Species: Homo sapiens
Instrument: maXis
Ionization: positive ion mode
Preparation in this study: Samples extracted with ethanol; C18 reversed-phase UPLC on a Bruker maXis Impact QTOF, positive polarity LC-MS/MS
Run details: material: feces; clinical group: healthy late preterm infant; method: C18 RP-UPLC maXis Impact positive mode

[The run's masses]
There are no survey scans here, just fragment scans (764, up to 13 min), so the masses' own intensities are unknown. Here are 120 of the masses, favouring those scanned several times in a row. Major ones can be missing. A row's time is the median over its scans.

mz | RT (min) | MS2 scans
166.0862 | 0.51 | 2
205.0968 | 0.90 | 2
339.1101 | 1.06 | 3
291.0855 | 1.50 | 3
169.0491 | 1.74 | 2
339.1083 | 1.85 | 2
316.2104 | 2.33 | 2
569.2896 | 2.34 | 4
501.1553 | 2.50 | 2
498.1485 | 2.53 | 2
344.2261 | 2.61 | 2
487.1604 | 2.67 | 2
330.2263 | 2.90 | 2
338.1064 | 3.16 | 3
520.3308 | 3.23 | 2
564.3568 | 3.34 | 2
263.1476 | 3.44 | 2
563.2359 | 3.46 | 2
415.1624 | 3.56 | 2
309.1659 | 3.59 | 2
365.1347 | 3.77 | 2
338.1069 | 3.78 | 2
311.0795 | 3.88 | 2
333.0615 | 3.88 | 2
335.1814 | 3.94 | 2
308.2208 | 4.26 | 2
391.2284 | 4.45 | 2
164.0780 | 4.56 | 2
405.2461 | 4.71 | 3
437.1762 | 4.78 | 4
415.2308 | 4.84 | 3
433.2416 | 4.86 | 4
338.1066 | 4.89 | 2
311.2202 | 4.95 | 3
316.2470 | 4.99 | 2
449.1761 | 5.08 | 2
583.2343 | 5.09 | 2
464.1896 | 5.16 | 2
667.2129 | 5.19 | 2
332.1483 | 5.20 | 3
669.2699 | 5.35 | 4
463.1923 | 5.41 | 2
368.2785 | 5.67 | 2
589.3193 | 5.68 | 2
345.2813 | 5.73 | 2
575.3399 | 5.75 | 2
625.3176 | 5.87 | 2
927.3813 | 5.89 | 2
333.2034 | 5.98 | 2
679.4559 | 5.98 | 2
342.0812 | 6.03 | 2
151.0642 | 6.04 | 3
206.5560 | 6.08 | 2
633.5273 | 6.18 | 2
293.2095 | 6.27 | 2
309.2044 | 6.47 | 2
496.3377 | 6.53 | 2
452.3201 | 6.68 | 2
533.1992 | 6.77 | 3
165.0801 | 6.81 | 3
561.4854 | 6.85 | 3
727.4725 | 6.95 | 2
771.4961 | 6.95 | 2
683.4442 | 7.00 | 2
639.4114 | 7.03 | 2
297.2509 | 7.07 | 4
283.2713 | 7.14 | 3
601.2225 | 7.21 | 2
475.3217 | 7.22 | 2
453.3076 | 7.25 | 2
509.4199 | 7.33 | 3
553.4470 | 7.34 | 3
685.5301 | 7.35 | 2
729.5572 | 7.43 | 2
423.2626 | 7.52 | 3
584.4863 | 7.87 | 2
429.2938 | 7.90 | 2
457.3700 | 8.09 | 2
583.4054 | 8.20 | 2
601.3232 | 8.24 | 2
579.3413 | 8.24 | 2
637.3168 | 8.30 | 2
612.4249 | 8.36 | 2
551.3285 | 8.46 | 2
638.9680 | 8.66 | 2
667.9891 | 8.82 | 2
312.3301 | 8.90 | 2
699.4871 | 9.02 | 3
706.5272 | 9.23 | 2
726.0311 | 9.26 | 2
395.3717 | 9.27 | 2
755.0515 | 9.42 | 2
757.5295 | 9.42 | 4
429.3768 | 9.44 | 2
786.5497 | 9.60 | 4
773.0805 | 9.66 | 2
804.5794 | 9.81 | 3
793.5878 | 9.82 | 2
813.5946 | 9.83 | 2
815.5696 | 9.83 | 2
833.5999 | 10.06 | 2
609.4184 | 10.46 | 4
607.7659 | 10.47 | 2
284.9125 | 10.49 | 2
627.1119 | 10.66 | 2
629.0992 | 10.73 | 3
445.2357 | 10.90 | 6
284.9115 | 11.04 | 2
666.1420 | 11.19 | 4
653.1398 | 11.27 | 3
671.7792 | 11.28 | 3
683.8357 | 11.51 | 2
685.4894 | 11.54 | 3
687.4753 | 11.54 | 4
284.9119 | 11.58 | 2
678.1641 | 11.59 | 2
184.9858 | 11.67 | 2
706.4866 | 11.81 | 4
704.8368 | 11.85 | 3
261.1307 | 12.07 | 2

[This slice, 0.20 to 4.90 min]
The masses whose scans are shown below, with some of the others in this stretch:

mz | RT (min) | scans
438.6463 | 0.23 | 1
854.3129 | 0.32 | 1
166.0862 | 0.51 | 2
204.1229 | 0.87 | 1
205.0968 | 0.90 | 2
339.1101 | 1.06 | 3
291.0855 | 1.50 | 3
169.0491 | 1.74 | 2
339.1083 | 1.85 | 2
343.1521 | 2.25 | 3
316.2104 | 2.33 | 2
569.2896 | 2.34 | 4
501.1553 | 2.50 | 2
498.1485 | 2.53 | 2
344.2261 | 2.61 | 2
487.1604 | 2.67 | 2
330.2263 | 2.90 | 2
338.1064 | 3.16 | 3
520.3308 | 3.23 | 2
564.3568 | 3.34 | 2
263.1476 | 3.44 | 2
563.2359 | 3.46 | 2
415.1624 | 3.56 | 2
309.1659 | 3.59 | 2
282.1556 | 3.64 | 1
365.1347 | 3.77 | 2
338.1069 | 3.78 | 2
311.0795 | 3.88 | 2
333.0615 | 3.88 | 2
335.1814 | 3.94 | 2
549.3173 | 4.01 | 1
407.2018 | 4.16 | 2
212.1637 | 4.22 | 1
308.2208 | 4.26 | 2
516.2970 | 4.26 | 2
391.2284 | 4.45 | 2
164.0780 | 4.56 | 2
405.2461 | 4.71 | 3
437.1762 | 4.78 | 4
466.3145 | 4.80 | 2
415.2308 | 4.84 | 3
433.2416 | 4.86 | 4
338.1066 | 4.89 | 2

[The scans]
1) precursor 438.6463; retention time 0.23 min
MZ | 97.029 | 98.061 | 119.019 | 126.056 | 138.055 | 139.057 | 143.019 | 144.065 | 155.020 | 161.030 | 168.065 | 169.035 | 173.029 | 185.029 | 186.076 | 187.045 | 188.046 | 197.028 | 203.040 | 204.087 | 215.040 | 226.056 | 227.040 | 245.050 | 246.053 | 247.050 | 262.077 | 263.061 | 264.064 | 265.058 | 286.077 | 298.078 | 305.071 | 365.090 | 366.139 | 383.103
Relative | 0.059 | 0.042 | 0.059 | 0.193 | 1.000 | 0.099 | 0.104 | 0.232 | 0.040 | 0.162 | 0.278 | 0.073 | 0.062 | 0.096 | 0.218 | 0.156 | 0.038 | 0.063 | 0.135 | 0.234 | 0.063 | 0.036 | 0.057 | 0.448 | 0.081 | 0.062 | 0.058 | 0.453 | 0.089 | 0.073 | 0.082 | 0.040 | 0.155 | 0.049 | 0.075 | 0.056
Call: By mass alone: 168.065 C8H10NO3+, 144.065 C6H10NO3+, 138.055 C7H8NO2+.

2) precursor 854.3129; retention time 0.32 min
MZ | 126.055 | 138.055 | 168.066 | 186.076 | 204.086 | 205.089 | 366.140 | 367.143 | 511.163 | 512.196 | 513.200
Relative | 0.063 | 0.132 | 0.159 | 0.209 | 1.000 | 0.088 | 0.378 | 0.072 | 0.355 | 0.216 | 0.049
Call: Likely Glycan LNFP I, CC(=O)NC1C(OC2C(O)C(CO)OC(OC3C(CO)OC(O)C(O)C3O)C2O)OC(CO)C(O)C1OC1OC(CO)C(O)C(O)C1OC1OC(C)C(O)C(O)C1O or a close isomer (C32H55NO25, [M+H]+). Another ion of the same compound would help confirm this.
Peak assignments:
  126.055 C6H8NO2+
  138.055 C7H8NO2+
  168.066 C8H10NO3+
  186.076 C8H12NO4+
  204.086 C8H14NO5+
  366.140 C14H24NO10+
  511.163 C20H31O15+
  512.196 C20H34NO14+

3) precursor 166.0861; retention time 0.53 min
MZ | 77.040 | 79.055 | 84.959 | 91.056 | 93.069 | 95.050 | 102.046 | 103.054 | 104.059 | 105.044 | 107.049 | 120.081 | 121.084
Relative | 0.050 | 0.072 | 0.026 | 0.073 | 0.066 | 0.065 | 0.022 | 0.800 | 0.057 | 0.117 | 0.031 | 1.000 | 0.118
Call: [M+H]+, C9H11NO2, NC(Cc1ccccc1)C(=O)O, Phenylalanine [level 2].
Peak assignments:
  93.069 C7H9+ from *Cc1ccccc1
  95.050 C6H7O+
  103.054 C8H7+
  120.081 C8H10N+ phenylalanine immonium

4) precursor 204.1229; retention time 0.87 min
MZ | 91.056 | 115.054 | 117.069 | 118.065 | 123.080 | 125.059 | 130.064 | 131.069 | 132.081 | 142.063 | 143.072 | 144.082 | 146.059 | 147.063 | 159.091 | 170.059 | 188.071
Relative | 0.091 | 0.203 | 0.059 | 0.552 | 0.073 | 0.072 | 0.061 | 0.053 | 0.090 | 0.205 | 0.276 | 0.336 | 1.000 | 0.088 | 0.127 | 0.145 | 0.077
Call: Best ion formula, uncertain: C9H18NO4+. This spectrum alone may not be enough to confirm it. Some main peaks are unassigned, so the spectrum may be mixed.

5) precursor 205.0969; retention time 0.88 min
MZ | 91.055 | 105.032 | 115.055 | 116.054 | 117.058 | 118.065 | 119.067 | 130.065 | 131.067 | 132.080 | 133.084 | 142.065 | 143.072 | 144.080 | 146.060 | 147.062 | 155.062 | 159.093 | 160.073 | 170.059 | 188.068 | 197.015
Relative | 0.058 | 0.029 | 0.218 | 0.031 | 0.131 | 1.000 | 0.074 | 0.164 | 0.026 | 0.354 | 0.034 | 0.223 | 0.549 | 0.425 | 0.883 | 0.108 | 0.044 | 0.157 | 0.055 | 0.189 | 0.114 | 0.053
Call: Tryptophan, C11H12N2O2, [M+H]+, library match (level 2). SMILES NC(Cc1c[nH]c2ccccc12)C(=O)O No standard was run, so an isomer is possible.
Peak assignments:
  115.055 C9H7+
  118.065 C8H8N+ from *c1c[nH]c2ccccc12
  130.065 C9H8N+ indolylmethyl (quinolinium)
  132.080 C9H10N+ from *Cc1c[nH]c2ccccc12
  142.065 C10H8N+
  143.072 C10H9N+•
  144.080 C10H10N+
  146.060 C9H8NO+
  170.059 C11H8NO+

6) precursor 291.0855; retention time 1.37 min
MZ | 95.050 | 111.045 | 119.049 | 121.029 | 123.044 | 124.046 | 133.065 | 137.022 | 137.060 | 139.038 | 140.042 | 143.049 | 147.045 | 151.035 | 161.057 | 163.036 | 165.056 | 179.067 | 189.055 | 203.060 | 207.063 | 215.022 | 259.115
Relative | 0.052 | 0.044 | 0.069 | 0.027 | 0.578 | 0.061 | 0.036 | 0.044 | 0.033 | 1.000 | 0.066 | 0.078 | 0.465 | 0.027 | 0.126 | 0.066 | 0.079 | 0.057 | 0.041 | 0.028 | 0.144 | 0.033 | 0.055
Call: Neutral formula C15H14O6 ([M+H]+); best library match epicatechin, SMILES Oc1cc(O)c2c(c1)OC(c1ccc(O)c(O)c1)C(O)C2. The spectrum does not separate it from 3`,4,4`,5,7-Pentahydroxyflavan (Oc1cc(O)c2c(c1)OC(c1ccc(O)c(O)c1)CC2O).
Peak assignments:
  119.049 C8H7O+
  123.044 C7H7O2+
  139.038 C7H7O3+
  143.049 C10H7O+
  147.045 C9H7O2+
  189.055 C11H9O3+

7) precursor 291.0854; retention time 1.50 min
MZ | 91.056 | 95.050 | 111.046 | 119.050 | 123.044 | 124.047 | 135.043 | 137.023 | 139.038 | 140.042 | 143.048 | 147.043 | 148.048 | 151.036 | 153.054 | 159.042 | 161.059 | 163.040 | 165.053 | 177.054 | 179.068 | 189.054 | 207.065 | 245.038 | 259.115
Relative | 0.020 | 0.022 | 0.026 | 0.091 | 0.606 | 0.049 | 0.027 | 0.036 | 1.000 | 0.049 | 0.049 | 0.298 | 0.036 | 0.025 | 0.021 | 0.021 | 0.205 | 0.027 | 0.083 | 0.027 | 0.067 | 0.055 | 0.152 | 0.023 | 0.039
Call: [M+H]+, C15H14O6, Oc1cc(O)c2c(c1)OC(c1ccc(O)c(O)c1)C(O)C2, epicatechin [level 2] Alternative with the same formula: 3`,4,4`,5,7-Pentahydroxyflavan (Oc1cc(O)c2c(c1)OC(c1ccc(O)c(O)c1)CC2O).
Peak assignments:
  123.044 C7H7O2+
  135.043 C8H7O2+
  137.023 C7H5O3+
  139.038 C7H7O3+
  143.048 C10H7O+
  147.043 C9H7O2+
  153.054 C8H9O3+
  161.059 C10H9O2+
  177.054 C10H9O3+
  189.054 C11H9O3+
  207.065 C11H11O4+

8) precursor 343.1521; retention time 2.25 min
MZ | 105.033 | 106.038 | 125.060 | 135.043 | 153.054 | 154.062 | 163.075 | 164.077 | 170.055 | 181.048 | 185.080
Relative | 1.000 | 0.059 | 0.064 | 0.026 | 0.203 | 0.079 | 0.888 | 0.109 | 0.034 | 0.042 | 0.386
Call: Composition C20H23O5+; not identified further.
Peak assignments:
  105.033 C7H5O+
  125.060 C7H9O2+
  153.054 C8H9O3+
  163.075 C10H11O2+
  181.048 C9H9O4+
  185.080 C9H13O4+

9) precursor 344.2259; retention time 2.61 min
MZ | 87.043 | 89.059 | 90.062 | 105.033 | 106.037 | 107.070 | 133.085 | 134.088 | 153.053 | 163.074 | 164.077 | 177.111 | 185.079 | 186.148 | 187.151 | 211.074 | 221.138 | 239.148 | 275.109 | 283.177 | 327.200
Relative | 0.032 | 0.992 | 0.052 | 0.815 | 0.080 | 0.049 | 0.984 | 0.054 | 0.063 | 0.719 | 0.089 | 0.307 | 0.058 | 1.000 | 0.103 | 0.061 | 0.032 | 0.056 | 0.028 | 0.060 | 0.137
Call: Composition C14H34NO8+; not identified further.
Peak assignments:
  89.059 C4H9O2+
  105.033 C7H5O+
  107.070 C4H11O3+
  133.085 C6H13O3+
  163.074 C10H11O2+
  177.111 C8H17O4+
  185.079 C9H13O4+
  186.148 C10H20NO2+
  239.148 C10H23O6+
  327.200 C14H31O8+

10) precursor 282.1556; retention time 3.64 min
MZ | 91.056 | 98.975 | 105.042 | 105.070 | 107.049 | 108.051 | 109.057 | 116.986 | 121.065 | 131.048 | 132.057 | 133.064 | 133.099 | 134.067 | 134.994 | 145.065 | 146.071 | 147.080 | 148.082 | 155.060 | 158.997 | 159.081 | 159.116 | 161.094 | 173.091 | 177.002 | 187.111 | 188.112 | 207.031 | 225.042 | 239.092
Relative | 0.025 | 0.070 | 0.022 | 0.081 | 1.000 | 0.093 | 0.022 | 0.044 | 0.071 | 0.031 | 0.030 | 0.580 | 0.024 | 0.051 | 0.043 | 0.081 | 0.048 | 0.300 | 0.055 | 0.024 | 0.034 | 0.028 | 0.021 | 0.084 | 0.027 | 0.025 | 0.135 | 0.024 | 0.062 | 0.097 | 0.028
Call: By mass alone: 107.049 C7H7O+, 105.070 C8H9+.

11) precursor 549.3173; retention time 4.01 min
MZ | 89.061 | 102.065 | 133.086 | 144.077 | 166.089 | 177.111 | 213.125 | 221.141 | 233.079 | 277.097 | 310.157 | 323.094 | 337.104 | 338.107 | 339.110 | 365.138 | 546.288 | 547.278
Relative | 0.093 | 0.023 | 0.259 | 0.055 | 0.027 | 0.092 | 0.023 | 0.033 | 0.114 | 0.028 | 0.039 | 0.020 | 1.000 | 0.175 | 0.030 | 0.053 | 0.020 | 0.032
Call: By mass alone: 133.086 C6H13O3+. Often a marker: 133.086 (polyethylene glycol unit); isomers are possible. Candidate ion formulas, none certain: C26H49N2O8S+, score 0.09.

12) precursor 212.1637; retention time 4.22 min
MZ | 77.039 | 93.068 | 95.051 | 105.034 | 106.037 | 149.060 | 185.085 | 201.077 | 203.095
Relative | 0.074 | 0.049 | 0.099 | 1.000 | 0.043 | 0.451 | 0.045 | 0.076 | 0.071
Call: Best ion formula, uncertain: C12H22NO2+. This spectrum alone may not be enough to confirm it.
Peak assignments:
  77.039 C6H5+
  105.034 C7H5O+

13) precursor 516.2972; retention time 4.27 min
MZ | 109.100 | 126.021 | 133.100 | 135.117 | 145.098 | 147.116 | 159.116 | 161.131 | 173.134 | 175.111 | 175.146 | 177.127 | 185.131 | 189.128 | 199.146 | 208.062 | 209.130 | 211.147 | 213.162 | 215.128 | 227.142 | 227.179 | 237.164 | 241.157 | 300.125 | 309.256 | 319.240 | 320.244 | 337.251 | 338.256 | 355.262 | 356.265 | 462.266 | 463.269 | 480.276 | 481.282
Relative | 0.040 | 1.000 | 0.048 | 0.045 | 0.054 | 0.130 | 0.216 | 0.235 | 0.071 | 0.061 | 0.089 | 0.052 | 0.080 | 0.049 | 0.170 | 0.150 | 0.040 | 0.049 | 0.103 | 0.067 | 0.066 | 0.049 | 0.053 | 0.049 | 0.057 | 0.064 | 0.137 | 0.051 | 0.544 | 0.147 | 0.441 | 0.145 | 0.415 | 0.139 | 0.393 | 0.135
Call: Likely formula C26H45NO7S ([M+H]+, ion C26H46NO7S+).
Peak assignments:
  109.100 C8H13+
  126.021 C2H8NO3S+
  133.100 C10H13+
  135.117 C10H15+
  147.116 C11H15+
  159.116 C12H15+
  175.111 C12H15O+
  177.127 C12H17O+
  185.131 C14H17+
  208.062 C7H14NO4S+
  211.147 C16H19+
  213.162 C16H21+
  215.128 C11H19O4+
  227.142 C16H19O+
  227.179 C17H23+
  237.164 C18H21+
  241.157 C17H21O+
  300.125 C14H22NO4S+
  309.256 C23H33+
  319.240 C24H31+
  337.251 C24H33O+
  355.262 C24H35O2+
  462.266 C26H40NO4S+
  480.276 C26H42NO5S+

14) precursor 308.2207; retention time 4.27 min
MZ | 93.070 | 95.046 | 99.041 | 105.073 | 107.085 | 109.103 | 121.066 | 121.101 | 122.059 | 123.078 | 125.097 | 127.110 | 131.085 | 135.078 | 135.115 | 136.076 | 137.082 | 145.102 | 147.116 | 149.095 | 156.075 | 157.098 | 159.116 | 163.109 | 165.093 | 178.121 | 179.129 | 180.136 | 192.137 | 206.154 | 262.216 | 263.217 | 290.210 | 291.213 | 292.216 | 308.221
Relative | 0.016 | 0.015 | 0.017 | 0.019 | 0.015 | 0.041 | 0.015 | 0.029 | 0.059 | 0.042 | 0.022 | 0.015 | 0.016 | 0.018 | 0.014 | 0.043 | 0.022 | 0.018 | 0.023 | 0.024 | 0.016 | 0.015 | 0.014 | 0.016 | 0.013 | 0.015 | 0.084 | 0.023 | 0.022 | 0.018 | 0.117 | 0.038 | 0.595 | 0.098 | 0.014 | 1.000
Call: Likely formula C18H29NO3 ([M+H]+, ion C18H30NO3+).
Peak assignments:
  121.101 C9H13+
  122.059 C7H8NO+
  136.076 C8H10NO+
  149.095 C10H13O+
  179.129 C11H17NO+•
  262.216 C17H28NO+
  290.210 C18H28NO2+
  308.221 precursor

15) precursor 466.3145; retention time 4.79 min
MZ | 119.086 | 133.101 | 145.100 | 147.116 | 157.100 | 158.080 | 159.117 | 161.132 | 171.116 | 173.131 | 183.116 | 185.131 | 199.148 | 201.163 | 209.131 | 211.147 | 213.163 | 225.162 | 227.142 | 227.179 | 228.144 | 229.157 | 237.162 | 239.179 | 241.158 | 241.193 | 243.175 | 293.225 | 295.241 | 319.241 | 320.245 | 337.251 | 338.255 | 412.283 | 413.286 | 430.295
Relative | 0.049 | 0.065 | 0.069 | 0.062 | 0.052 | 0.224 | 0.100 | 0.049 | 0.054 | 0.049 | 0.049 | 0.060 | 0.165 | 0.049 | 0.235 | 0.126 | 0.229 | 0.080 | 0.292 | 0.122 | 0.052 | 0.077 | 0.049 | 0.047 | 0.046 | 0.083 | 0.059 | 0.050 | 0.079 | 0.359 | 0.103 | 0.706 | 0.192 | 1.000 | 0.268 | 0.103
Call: [M+H]+ of glycocholic acid (C26H43NO6); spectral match. CC(CCC(=O)NCC(=O)O)C1CCC2C3C(O)CC4CC(O)CCC4(C)C3CC(O)C12C Alternative with the same formula: glycohyocholic acid (CC(CCC(=O)NCC(=O)O)C1CCC2C3C(O)C(O)C4CC(O)CCC4(C)C3CCC12C).
Peak assignments:
  119.086 C9H11+
  133.101 C10H13+
  145.100 C11H13+
  147.116 C11H15+
  158.080 C7H12NO3+
  159.117 C12H15+
  161.132 C12H17+
  171.116 C13H15+
  173.131 C13H17+
  183.116 C14H15+
  185.131 C14H17+
  199.148 C15H19+
  201.163 C15H21+
  209.131 C16H17+
  211.147 C16H19+
  213.163 C16H21+
  225.162 C17H21+
  227.142 C16H19O+
  227.179 C17H23+
  237.162 C18H21+
  241.158 C17H21O+
  241.193 C18H25+
  243.175 C17H23O+
  319.241 C24H31+
  337.251 C24H33O+
  412.283 C26H38NO3+
  430.295 C26H40NO4+

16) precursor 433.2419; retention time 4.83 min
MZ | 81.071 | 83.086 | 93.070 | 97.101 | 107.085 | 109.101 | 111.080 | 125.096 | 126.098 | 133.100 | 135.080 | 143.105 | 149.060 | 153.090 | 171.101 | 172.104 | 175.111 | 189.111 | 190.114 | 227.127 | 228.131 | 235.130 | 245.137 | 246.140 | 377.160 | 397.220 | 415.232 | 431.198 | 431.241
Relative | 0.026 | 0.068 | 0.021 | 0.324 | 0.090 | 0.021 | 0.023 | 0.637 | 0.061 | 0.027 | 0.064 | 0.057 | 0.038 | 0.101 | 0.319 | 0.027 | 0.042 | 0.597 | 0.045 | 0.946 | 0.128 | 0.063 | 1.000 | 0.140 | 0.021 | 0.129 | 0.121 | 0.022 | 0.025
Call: Best ion formula, uncertain: C21H37O9+.
Peak assignments:
  83.086 C6H11+
  97.101 C7H13+
  107.085 C8H11+
  125.096 C8H13O+
  135.080 C9H11O+
  153.090 C9H13O2+
  171.101 C9H15O3+
  175.111 C12H15O+
  189.111 C9H17O4+
  227.127 C12H19O4+
  245.137 C12H21O5+
  397.220 C21H33O7+
  415.232 C21H35O8+

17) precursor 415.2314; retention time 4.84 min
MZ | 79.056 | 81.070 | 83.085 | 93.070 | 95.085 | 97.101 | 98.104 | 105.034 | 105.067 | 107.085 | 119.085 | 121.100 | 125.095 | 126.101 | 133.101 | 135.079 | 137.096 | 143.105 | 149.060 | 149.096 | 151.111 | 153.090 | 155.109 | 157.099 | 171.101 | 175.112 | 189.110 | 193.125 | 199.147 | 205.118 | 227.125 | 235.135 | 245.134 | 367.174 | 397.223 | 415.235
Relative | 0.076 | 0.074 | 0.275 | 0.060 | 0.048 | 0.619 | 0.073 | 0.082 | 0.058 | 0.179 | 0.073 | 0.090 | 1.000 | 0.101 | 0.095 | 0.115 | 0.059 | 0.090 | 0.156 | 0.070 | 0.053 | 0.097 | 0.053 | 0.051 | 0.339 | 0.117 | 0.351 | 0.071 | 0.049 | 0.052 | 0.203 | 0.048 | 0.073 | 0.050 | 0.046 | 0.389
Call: Composition C21H35O8+; not identified further.
Peak assignments:
  81.070 C6H9+
  83.085 C6H11+
  93.070 C7H9+
  95.085 C7H11+
  97.101 C7H13+
  105.034 C7H5O+
  107.085 C8H11+
  119.085 C9H11+
  125.095 C8H13O+
  133.101 C10H13+
  137.096 C9H13O+
  149.060 C9H9O2+
  149.096 C10H13O+
  151.111 C10H15O+
  153.090 C9H13O2+
  171.101 C9H15O3+
  175.112 C12H15O+
  199.147 C15H19+
  367.174 C19H27O7+
  397.223 C21H33O7+
  415.235 precursor

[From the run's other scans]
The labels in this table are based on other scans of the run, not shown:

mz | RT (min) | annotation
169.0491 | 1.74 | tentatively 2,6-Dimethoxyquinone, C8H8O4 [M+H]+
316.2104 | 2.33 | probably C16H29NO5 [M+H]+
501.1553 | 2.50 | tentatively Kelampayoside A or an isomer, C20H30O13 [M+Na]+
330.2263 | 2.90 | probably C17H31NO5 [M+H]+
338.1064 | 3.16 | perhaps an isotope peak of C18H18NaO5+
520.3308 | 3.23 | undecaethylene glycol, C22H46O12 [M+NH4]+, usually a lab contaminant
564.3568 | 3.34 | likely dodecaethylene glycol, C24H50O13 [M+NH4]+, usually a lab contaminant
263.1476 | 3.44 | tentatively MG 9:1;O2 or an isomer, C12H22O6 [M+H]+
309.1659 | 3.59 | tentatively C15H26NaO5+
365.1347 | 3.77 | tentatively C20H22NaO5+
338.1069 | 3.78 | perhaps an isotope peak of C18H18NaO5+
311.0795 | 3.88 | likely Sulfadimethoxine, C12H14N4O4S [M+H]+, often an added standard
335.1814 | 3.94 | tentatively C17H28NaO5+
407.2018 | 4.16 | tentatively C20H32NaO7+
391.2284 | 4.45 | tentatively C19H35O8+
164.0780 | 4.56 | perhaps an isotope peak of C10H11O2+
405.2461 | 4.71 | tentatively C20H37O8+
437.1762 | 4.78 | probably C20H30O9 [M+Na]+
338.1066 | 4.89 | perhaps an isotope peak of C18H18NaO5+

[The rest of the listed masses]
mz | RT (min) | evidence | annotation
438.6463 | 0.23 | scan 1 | unassigned
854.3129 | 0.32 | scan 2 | likely Glycan LNFP I or an isomer, C32H55NO25 [M+H]+
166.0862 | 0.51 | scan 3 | putatively Phenylalanine, C9H11NO2 [M+H]+
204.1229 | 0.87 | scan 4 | tentatively C9H18NO4+ (the spectrum may be mixed)
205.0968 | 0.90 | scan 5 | putatively Tryptophan, C11H12N2O2 [M+H]+
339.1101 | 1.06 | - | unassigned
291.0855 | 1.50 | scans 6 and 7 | putatively epicatechin or an isomer, C15H14O6 [M+H]+
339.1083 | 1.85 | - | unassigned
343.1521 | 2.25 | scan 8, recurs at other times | C20H23O5+ (perhaps background, or a peak's tail)
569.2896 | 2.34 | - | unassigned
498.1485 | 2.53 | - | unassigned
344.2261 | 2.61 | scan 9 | C14H34NO8+
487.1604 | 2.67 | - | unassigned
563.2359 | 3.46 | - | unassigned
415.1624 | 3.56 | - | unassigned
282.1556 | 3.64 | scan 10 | unassigned
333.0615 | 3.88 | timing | probably [M+Na]+ of the molecule that gives 311.0795 (likely Sulfadimethoxine), often an added standard
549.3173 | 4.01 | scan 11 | unassigned
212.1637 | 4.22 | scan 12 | tentatively C12H22NO2+
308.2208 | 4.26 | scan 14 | probably C18H29NO3 [M+H]+
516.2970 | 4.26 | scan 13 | probably C26H45NO7S [M+H]+
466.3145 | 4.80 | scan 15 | putatively glycocholic acid or an isomer, C26H43NO6 [M+H]+
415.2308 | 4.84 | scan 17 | C21H35O8+
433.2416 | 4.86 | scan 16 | tentatively C21H37O9+

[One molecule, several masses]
- At 3.88 min, 2 masses probably come from one molecule, likely Sulfadimethoxine (C12H14N4O4S), often an added standard: 311.0795 [M+H]+ and 333.0615 [M+Na]+.